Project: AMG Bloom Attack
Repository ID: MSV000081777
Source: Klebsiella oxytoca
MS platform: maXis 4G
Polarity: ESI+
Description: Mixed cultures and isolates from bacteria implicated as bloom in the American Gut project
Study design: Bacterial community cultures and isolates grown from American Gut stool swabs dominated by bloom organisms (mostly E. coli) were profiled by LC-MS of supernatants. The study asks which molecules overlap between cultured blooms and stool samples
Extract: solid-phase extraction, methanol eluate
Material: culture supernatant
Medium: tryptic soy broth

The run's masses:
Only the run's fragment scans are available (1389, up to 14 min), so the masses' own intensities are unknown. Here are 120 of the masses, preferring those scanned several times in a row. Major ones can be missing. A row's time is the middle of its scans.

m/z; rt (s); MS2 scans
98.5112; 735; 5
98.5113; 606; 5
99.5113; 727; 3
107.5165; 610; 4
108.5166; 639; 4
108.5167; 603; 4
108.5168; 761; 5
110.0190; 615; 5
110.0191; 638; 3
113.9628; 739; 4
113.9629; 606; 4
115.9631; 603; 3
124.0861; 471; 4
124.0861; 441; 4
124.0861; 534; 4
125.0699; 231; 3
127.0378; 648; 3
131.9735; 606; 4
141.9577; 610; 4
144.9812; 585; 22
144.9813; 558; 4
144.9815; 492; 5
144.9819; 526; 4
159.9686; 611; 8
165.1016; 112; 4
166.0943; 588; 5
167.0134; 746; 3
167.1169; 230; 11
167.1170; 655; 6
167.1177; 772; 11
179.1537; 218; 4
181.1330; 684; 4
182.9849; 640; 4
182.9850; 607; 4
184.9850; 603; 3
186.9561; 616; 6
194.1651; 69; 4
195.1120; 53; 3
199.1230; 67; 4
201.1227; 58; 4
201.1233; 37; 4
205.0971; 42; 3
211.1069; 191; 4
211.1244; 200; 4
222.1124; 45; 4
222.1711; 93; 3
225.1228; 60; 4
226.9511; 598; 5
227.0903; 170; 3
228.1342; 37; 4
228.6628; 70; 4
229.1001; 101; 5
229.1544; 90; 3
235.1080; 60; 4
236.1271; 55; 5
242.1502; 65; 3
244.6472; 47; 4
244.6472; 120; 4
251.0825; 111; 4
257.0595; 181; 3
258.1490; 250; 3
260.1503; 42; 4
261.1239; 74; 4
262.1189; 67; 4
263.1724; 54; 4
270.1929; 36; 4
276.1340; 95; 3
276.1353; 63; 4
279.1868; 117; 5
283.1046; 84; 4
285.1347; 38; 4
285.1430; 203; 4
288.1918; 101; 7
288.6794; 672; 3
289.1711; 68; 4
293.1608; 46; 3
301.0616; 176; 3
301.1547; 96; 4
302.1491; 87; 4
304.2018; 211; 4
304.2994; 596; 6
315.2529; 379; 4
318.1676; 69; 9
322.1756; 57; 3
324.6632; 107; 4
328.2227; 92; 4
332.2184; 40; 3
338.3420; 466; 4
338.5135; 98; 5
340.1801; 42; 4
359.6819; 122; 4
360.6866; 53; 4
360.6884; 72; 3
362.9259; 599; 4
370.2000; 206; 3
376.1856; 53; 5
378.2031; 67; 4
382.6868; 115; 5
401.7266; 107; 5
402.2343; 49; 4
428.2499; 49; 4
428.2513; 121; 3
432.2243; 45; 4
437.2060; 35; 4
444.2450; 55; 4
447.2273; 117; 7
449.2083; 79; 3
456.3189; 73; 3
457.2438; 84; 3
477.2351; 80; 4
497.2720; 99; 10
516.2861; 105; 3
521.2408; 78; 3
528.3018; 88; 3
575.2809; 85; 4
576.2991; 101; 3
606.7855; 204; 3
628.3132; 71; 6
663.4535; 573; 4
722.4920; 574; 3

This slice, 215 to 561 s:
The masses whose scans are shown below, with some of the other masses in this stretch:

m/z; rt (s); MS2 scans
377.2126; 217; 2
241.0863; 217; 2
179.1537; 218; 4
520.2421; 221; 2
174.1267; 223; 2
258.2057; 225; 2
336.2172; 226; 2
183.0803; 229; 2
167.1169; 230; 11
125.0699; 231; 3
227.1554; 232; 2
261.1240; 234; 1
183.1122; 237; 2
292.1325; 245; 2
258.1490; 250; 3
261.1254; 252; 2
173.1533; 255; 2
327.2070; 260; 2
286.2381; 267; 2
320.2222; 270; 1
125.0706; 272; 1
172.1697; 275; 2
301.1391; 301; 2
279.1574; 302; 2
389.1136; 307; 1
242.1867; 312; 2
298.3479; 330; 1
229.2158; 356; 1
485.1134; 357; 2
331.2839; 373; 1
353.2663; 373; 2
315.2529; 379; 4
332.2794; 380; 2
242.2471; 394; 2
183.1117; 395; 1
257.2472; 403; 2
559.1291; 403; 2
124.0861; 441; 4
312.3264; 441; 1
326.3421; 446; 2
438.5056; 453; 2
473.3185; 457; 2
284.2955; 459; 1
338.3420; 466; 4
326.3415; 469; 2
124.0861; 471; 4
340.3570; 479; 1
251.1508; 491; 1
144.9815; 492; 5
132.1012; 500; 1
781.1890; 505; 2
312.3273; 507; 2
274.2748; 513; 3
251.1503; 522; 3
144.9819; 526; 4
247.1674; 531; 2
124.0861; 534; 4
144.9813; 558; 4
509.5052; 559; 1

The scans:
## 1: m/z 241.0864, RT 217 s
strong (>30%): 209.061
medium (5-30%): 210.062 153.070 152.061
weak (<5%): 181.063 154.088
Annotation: Level 3: C15H12O3 | [M+H]+ | Methyl 2-benzoylbenzoate or isomer | O=C(c1ccccc1)c1ccccc1C(=O)OC.
Peak assignments: 209.061 = C14H9O2+ (loss of CH4O); 181.063 = C13H9O+ (loss of C2H4O2); 153.070 = C12H9+ (loss of C3H4O3)

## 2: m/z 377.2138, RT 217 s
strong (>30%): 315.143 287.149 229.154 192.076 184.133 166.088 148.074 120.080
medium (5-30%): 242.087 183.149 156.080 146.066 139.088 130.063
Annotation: Low-mass fragments fit 139.088 C7H11N2O+. Ranked ion formulas (unconfirmed): C14H29N6O6+ 0.13.

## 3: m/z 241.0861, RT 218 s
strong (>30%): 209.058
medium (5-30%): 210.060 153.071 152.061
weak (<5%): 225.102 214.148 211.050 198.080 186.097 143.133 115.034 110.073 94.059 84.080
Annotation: Likely formula C15H12O3 ([M+H]+, ion C15H13O3+). This scan alone may not settle the call. (p = 0.82).
Peak assignments: 209.058 = C14H9O2+ (loss of CH4O); 153.071 = C12H9+ (loss of C3H4O3)
Possible structures for C15H12O3 [M+H]+ (probability): Methyl 2-benzoylbenzoate, COC(=O)c1ccccc1C(=O)c1ccccc1: 0.17; methyl 2-(4-formylphenyl)benzoate, COC(=O)c1ccccc1-c1ccc(C=O)cc1: 0.03; methyl 2-(2-formylphenyl)benzoate, COC(=O)c1ccccc1-c1ccccc1C=O: 0.03; none of these: 0.77

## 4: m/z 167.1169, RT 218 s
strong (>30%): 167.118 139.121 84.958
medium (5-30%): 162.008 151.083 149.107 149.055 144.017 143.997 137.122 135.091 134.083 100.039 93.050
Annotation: Best ion formula, uncertain: C9H15N2O+. This scan alone may not settle the call.

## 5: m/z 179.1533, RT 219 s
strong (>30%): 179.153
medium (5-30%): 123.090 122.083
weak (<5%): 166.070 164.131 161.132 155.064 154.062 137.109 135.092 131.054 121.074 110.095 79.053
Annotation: Likely formula C11H18N2 ([M+H]+, ion C11H19N2+). This scan alone may not settle the call. (p = 0.79).
Peak assignments: 179.153 = C11H19N2+ (precursor); 135.092 = C8H11N2+ (loss of C3H8); 123.090 = C7H11N2+ (loss of C4H8)
Possible structures for C11H18N2 [M+H]+ (probability): Cc1cnc(C)c(CCC(C)C)n1: 0.13; 2,5-Dimethyl-3-(2-methylbutyl)pyrazine, CCC(C)Cc1nc(C)cnc1C: 0.05; 3,5-dimethyl-2-(3-methylbutyl)pyrazine, Cc1cnc(CCC(C)C)c(C)n1: 0.04; 2,3-dimethyl-5-(2-methylbutyl)pyrazine, CCC(C)Cc1cnc(C)c(C)n1: 0.04; 5-Isopentyl-2,3-dimethylpyrazine, Cc1ncc(CCC(C)C)nc1C: 0.03; none of these: 0.71

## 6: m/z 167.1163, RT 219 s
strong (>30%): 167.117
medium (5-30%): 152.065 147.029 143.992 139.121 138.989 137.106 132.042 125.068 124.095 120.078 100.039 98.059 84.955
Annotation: Best ion formula, uncertain: C9H15N2O+. This scan alone may not settle the call.

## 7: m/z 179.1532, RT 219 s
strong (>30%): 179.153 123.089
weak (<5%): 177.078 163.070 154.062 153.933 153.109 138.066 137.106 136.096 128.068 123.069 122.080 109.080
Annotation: The ion is C11H19N2+. This scan alone may not settle the call.

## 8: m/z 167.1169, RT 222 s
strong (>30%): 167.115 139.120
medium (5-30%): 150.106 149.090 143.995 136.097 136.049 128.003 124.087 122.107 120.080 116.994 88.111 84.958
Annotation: Low-mass fragments fit 88.111 C5H14N+.

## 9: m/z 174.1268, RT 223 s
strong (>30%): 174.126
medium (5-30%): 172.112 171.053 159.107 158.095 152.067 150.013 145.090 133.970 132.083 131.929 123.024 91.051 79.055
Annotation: Likely formula C12H15N ([M+H]+, ion C12H16N+).

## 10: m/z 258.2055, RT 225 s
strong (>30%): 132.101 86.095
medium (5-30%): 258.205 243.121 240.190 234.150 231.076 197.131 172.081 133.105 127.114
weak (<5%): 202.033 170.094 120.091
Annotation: Likely formula C14H27NO3 ([M+H]+, ion C14H28NO3+). (p = 0.79). Likely class: Carboxylic acids and derivatives. This scan alone may not settle the call.
Peak assignments: 258.205 = C14H28NO3+ (precursor); 132.101 = C6H14NO2+ (loss of C8H14O); 86.095 = C5H12N+ (loss of C9H16O3)
Possible structures for C14H27NO3 [M+H]+ (probability): Leu-C8:0, CCCCCCCC(=O)NC(CC(C)C)C(=O)O: 0.13; 2-(octanoylamino)hexanoic acid, CCCCCCCC(=O)NC(CCCC)C(=O)O: 0.03; none of these: 0.84

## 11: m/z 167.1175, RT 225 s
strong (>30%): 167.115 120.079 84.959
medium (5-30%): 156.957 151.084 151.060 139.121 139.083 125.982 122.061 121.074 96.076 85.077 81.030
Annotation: Precursor loses CO to 139.121, C2H6O to 121.074. Low-mass fragments fit 85.077 C4H9N2+.

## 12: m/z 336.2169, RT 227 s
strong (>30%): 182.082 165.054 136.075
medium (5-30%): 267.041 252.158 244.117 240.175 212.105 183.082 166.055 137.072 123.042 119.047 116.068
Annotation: [M+H]+ of C19H29NO4; probably C10:0 N-Acyl Tyrosine, CCCCCCCCCC(=O)NC(Cc1ccc(O)cc1)C(=O)O or a near isomer. This scan alone may not settle the call. (p = 0.70).
Peak assignments: 252.158 = C14H22NO3+ (loss of C5H8O); 240.175 = C17H22N+; 182.082 = C9H12NO3+ (loss of C10H18O); 165.054 = C9H9O3+ (loss of C10H21NO); 136.075 = C8H10NO+; 119.047 = C8H7O+
Possible structures for C19H29NO4 [M+H]+ (probability): C10:0 N-Acyl Tyrosine, CCCCCCCCCC(=O)NC(Cc1ccc(O)cc1)C(=O)O: 0.37; none of these: 0.63

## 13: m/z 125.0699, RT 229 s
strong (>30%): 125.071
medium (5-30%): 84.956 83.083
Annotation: The ion is C6H9N2O+. This scan alone may not settle the call.

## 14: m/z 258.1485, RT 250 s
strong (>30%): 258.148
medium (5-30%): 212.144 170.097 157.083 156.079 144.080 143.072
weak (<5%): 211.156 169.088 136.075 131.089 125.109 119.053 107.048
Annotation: Likely formula C16H19NO2 ([M+H]+, ion C16H20NO2+). (p = 0.93). Likely class: Carboxylic acids and derivatives.
Peak assignments: 258.148 = C16H20NO2+ (precursor); 212.144 = C15H18N+ (loss of CH2O2); 170.097 = C12H12N+ (loss of C4H8O2); 156.079 = C11H10N+ (loss of C5H10O2); 144.080 = C10H10N+ (loss of C6H10O2); 136.075 = C8H10NO+ (loss of C8H10O); 107.048 = C7H7O+ (loss of C9H13NO)
Possible structures for C16H19NO2 [M+H]+ (probability): 4-methyl-2-(naphthalen-2-ylamino)pentanoic acid, CC(C)CC(Nc1ccc2ccccc2c1)C(=O)O: 0.15; none of these: 0.85

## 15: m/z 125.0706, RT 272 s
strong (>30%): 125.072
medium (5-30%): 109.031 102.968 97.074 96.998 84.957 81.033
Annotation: Best ion formula, uncertain: C6H9N2O+. This scan alone may not settle the call.

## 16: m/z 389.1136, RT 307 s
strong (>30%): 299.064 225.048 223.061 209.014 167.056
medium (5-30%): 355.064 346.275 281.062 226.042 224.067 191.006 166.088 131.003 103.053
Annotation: Likely siloxane background ion. (p = 0.72)

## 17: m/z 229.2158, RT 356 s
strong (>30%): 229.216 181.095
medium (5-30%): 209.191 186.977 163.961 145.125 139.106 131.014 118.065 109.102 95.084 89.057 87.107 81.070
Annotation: Best ion formula, uncertain: C14H29O2+.

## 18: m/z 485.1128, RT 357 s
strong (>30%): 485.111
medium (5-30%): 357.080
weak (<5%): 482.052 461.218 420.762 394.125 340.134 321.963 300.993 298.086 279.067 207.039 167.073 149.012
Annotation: The ion is C23H21F3N2NaO3S+. Another ion of the same compound would help confirm this. (p = 0.94).
Peak assignments: 485.111 = C23H21F3N2NaO3S+ (precursor); 167.073 = C6H15O3S+

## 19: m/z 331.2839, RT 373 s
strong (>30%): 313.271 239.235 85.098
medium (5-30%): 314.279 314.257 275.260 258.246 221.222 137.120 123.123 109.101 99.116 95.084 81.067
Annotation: The ion is C19H39O4+. (p = 0.98).
Peak assignments: 313.271 = C19H37O3+ (loss of H2O); 275.260 = C16H35O3+ (loss of C3H4O); 239.235 = C16H31O+ (loss of C3H8O3); 109.101 = C8H13+; 99.116 = C7H15+; 95.084 = C7H11+

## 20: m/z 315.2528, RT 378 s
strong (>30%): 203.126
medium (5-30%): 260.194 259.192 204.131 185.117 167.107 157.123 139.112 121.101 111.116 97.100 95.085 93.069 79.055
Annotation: Formula C18H34O4, ion [M+H]+. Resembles Dibutyl sebacate (CCCCOC(=O)CCCCCCCCC(=O)OCCCC) but not peak for peak; possibly an isomer.
Peak assignments: 259.192 = C14H27O4+ (loss of C4H8); 203.126 = C10H19O4+ (loss of C8H16); 185.117 = C10H17O3+ (loss of C8H18O); 167.107 = C10H15O2+; 157.123 = C9H17O2+ (loss of C9H18O2); 139.112 = C9H15O+ (loss of C9H20O3); 121.101 = C9H13+; 111.116 = C8H15+; 97.100 = C7H13+; 93.069 = C7H9+

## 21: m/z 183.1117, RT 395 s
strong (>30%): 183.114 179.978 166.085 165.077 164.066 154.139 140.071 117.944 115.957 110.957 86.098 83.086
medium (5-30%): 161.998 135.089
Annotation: Precursor loses NH3 to 166.085. Low-mass fragments fit 86.098 C5H12N+, 83.086 C6H11+. Commonly read as 86.098 (leucine or isoleucine immonium), though other structures fit.

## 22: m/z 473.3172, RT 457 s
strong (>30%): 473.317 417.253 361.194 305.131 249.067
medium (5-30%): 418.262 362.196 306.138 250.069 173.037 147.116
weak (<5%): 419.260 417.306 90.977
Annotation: Likely formula C29H45O3P ([M+H]+, ion C29H46O3P+). (p = 0.91). Likely class: Benzene and substituted derivatives.
Peak assignments: 473.317 = C29H46O3P+ (precursor); 417.253 = C25H38O3P+ (loss of C4H8); 361.194 = C21H30O3P+ (loss of C8H16); 305.131 = C17H22O3P+ (loss of C12H24); 147.116 = C11H15+
Possible structures for C29H45O3P [M+H]+ (probability): CC(C)(C)c1ccc(OP(C)(=O)Oc2ccc(C(C)(C)C)cc2C(C)(C)C)c(C(C)(C)C)c1: 0.25; bis(2,4-ditert-butylphenyl) methyl phosphite, COP(Oc1ccc(C(C)(C)C)cc1C(C)(C)C)Oc1ccc(C(C)(C)C)cc1C(C)(C)C: 0.14; Cc1cc(C(C)(C)C)c(OP(O)Oc2ccc(C(C)(C)C)cc2C(C)(C)C)c(C(C)(C)C)c1: 0.11; none of these: 0.50

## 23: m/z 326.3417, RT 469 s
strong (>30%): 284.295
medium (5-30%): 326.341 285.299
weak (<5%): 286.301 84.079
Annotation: Likely formula C21H43NO ([M+H]+, ion C21H44NO+). (p = 0.97). Likely class: Fatty Acyls.
Peak assignments: 326.341 = C21H44NO+ (precursor); 284.295 = C18H38NO+ (loss of C3H6)
Possible structures for C21H43NO [M+H]+ (probability): N-propan-2-yloctadecanamide, CCCCCCCCCCCCCCCCCC(=O)NC(C)C: 0.33; 16-methyl-N-propan-2-ylheptadecanamide, CC(C)CCCCCCCCCCCCCCC(=O)NC(C)C: 0.03; none of these: 0.64

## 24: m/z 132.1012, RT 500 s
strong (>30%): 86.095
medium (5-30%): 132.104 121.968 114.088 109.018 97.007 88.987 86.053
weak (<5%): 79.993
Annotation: Likely formula C6H13NO2 ([M+H]+, ion C6H14NO2+). (p = 0.92). Likely class: Carboxylic acids and derivatives.
Peak assignments: 86.095 = C5H12N+ (loss of CH2O2)
Possible structures for C6H13NO2 [M+H]+ (probability): Leucine, CC(C)CC(N)C(=O)O: 0.49; Isoleucine, CCC(C)C(N)C(=O)O: 0.07; none of these: 0.44

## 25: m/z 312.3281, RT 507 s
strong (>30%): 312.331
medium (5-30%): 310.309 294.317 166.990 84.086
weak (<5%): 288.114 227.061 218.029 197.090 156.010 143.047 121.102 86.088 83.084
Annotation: Precursor loses H2O to 294.317. Low-mass fragments fit 83.084 C6H11+.

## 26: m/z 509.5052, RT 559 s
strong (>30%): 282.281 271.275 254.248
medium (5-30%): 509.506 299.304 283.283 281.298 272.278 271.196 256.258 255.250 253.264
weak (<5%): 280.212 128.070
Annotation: Likely formula C32H64N2O2 ([M+H]+, ion C32H65N2O2+). (p = 0.92).
Peak assignments: 509.506 = C32H65N2O2+ (precursor); 299.304 = C18H39N2O+; 282.281 = C18H36NO+; 271.275 = C16H35N2O+; 254.248 = C16H32NO+; 253.264 = C16H33N2+; 128.070 = C6H10NO2+
Possible structures for C32H64N2O2 [M+H]+ (probability): N-[2-(tetradecanoylamino)ethyl]hexadecanamide, CCCCCCCCCCCCCCCC(=O)NCCNC(=O)CCCCCCCCCCCCC: 0.50; none of these: 0.50

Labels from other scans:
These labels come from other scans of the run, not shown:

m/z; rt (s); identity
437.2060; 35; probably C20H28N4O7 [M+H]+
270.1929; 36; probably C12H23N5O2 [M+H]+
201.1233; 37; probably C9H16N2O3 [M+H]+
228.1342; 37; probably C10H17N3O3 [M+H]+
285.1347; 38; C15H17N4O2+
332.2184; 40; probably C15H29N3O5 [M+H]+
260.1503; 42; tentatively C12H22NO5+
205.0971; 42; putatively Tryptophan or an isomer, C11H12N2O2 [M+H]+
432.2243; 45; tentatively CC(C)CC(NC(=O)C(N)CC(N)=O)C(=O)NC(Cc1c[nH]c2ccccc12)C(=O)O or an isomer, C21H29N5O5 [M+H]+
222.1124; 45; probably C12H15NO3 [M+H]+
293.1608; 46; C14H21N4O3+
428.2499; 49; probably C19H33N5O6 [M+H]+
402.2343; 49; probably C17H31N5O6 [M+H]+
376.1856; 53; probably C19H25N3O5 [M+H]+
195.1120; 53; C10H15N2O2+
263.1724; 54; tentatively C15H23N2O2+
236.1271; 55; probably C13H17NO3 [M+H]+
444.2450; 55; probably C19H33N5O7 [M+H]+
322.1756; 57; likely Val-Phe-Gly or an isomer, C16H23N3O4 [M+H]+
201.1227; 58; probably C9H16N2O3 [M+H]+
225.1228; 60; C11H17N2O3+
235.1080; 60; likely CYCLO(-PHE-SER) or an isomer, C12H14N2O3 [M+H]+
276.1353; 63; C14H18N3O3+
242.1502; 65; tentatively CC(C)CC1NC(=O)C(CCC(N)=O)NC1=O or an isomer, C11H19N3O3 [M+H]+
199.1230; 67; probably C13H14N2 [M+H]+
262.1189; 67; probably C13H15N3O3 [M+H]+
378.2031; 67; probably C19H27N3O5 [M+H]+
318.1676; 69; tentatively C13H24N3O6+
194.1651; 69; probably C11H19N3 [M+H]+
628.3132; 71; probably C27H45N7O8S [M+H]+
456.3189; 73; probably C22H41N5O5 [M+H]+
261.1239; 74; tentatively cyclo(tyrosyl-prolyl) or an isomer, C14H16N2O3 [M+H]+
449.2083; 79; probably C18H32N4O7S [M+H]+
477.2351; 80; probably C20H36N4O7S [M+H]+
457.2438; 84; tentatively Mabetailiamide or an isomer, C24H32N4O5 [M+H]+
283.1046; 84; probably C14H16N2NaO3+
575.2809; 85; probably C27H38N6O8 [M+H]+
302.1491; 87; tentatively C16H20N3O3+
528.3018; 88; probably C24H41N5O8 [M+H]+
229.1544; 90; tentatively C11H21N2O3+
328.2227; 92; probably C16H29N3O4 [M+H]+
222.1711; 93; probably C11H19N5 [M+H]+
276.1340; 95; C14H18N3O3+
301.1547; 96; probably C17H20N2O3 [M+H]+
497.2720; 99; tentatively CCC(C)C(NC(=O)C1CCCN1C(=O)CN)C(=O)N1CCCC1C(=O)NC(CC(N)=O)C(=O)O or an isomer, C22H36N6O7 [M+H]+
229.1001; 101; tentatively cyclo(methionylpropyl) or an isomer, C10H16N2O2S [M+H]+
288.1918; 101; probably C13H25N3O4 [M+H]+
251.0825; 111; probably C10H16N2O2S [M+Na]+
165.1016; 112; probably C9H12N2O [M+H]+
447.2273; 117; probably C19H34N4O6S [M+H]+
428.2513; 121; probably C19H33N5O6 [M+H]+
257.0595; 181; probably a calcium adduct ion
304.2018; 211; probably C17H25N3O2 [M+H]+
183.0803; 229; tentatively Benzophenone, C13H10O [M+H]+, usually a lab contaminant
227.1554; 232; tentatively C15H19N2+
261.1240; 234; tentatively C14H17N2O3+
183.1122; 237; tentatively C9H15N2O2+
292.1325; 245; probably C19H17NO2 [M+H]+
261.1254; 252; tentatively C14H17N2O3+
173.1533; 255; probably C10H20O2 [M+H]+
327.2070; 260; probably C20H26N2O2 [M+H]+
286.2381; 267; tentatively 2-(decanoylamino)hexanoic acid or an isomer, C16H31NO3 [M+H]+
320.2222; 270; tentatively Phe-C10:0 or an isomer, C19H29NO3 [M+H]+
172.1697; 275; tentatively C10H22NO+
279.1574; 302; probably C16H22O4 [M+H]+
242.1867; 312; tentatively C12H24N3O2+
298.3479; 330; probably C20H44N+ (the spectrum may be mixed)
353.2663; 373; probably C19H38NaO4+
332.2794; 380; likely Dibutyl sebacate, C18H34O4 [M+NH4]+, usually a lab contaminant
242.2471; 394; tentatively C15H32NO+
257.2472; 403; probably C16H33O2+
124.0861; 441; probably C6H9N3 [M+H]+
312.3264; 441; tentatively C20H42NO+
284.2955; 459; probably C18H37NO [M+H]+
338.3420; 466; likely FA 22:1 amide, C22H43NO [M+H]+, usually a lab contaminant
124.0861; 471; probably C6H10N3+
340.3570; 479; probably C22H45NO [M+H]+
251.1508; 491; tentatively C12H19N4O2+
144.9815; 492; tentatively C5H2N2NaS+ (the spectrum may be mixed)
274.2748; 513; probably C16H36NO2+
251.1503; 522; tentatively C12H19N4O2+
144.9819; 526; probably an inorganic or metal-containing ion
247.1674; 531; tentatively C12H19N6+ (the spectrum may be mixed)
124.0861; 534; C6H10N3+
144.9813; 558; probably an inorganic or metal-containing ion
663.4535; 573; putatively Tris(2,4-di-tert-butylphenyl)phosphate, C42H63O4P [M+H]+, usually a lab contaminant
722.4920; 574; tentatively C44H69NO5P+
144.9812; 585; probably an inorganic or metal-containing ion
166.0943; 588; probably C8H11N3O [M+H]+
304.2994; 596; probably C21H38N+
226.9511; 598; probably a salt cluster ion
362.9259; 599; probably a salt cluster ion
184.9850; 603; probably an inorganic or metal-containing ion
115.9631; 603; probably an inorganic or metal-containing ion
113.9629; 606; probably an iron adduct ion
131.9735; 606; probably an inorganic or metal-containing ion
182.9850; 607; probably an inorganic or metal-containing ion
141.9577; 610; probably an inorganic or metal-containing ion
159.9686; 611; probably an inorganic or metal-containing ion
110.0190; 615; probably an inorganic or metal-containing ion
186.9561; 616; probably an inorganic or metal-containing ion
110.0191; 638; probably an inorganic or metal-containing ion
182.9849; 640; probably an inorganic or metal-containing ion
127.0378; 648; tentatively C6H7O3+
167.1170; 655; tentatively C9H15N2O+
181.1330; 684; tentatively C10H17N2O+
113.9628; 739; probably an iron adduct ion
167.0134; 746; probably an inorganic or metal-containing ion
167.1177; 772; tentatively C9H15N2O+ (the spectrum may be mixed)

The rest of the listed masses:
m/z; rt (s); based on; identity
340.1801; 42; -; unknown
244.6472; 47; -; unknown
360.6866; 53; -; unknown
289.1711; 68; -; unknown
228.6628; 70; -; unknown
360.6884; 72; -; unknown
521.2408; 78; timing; probably [2M+H]+ of the molecule that gives 261.1239 (tentatively cyclo(tyrosyl-prolyl) or an isomer)
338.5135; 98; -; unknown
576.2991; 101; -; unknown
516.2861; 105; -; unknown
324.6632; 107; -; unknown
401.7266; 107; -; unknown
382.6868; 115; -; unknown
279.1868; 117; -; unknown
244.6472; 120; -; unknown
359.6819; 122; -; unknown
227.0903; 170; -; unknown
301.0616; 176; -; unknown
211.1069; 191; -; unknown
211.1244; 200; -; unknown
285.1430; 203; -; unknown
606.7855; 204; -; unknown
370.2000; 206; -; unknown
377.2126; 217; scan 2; unknown
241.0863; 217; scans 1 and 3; tentatively Methyl 2-benzoylbenzoate or an isomer, C15H12O3 [M+H]+, usually a lab contaminant
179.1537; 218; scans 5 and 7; probably C11H18N2 [M+H]+
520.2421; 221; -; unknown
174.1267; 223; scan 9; probably C12H15N [M+H]+
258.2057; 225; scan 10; probably C14H27NO3 [M+H]+
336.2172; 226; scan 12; likely C10:0 N-Acyl Tyrosine or an isomer, C19H29NO4 [M+H]+
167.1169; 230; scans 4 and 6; tentatively C9H15N2O+
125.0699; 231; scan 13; probably C6H9N2O+
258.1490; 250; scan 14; probably C16H19NO2 [M+H]+
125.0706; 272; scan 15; tentatively C6H9N2O+
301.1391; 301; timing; probably [M+Na]+ of the molecule that gives 279.1574 (C16H22O4)
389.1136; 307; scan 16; probably a siloxane background ion
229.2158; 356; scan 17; tentatively C14H29O2+
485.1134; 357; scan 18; probably C23H21F3N2NaO3S+
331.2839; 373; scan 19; C19H39O4+
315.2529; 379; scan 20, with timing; probably [M+H]+ of the molecule that gives 332.2794 (likely Dibutyl sebacate), usually a lab contaminant
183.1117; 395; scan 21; unknown
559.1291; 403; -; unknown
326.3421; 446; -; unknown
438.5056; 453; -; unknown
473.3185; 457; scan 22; probably C29H45O3P [M+H]+
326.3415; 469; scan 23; probably C21H43NO [M+H]+
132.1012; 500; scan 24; probably C6H13NO2 [M+H]+
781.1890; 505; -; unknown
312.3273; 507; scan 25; unknown
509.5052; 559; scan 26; probably C32H64N2O2 [M+H]+
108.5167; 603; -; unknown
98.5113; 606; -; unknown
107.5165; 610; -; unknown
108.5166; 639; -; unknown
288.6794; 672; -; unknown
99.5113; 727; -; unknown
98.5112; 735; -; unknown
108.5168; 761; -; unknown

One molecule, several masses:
- At 74 s, 2 masses probably come from one molecule, tentatively cyclo(tyrosyl-prolyl) or an isomer (C14H16N2O3): 261.1239 [M+H]+ and 521.2408 [2M+H]+.
- At 302 s, 2 masses probably come from one molecule, C16H22O4: 279.1574 [M+H]+ and 301.1391 [M+Na]+.
- At 380 s, 2 masses probably come from one molecule, likely Dibutyl sebacate (C18H34O4), usually a lab contaminant: 332.2794 [M+NH4]+ and 315.2529 [M+H]+.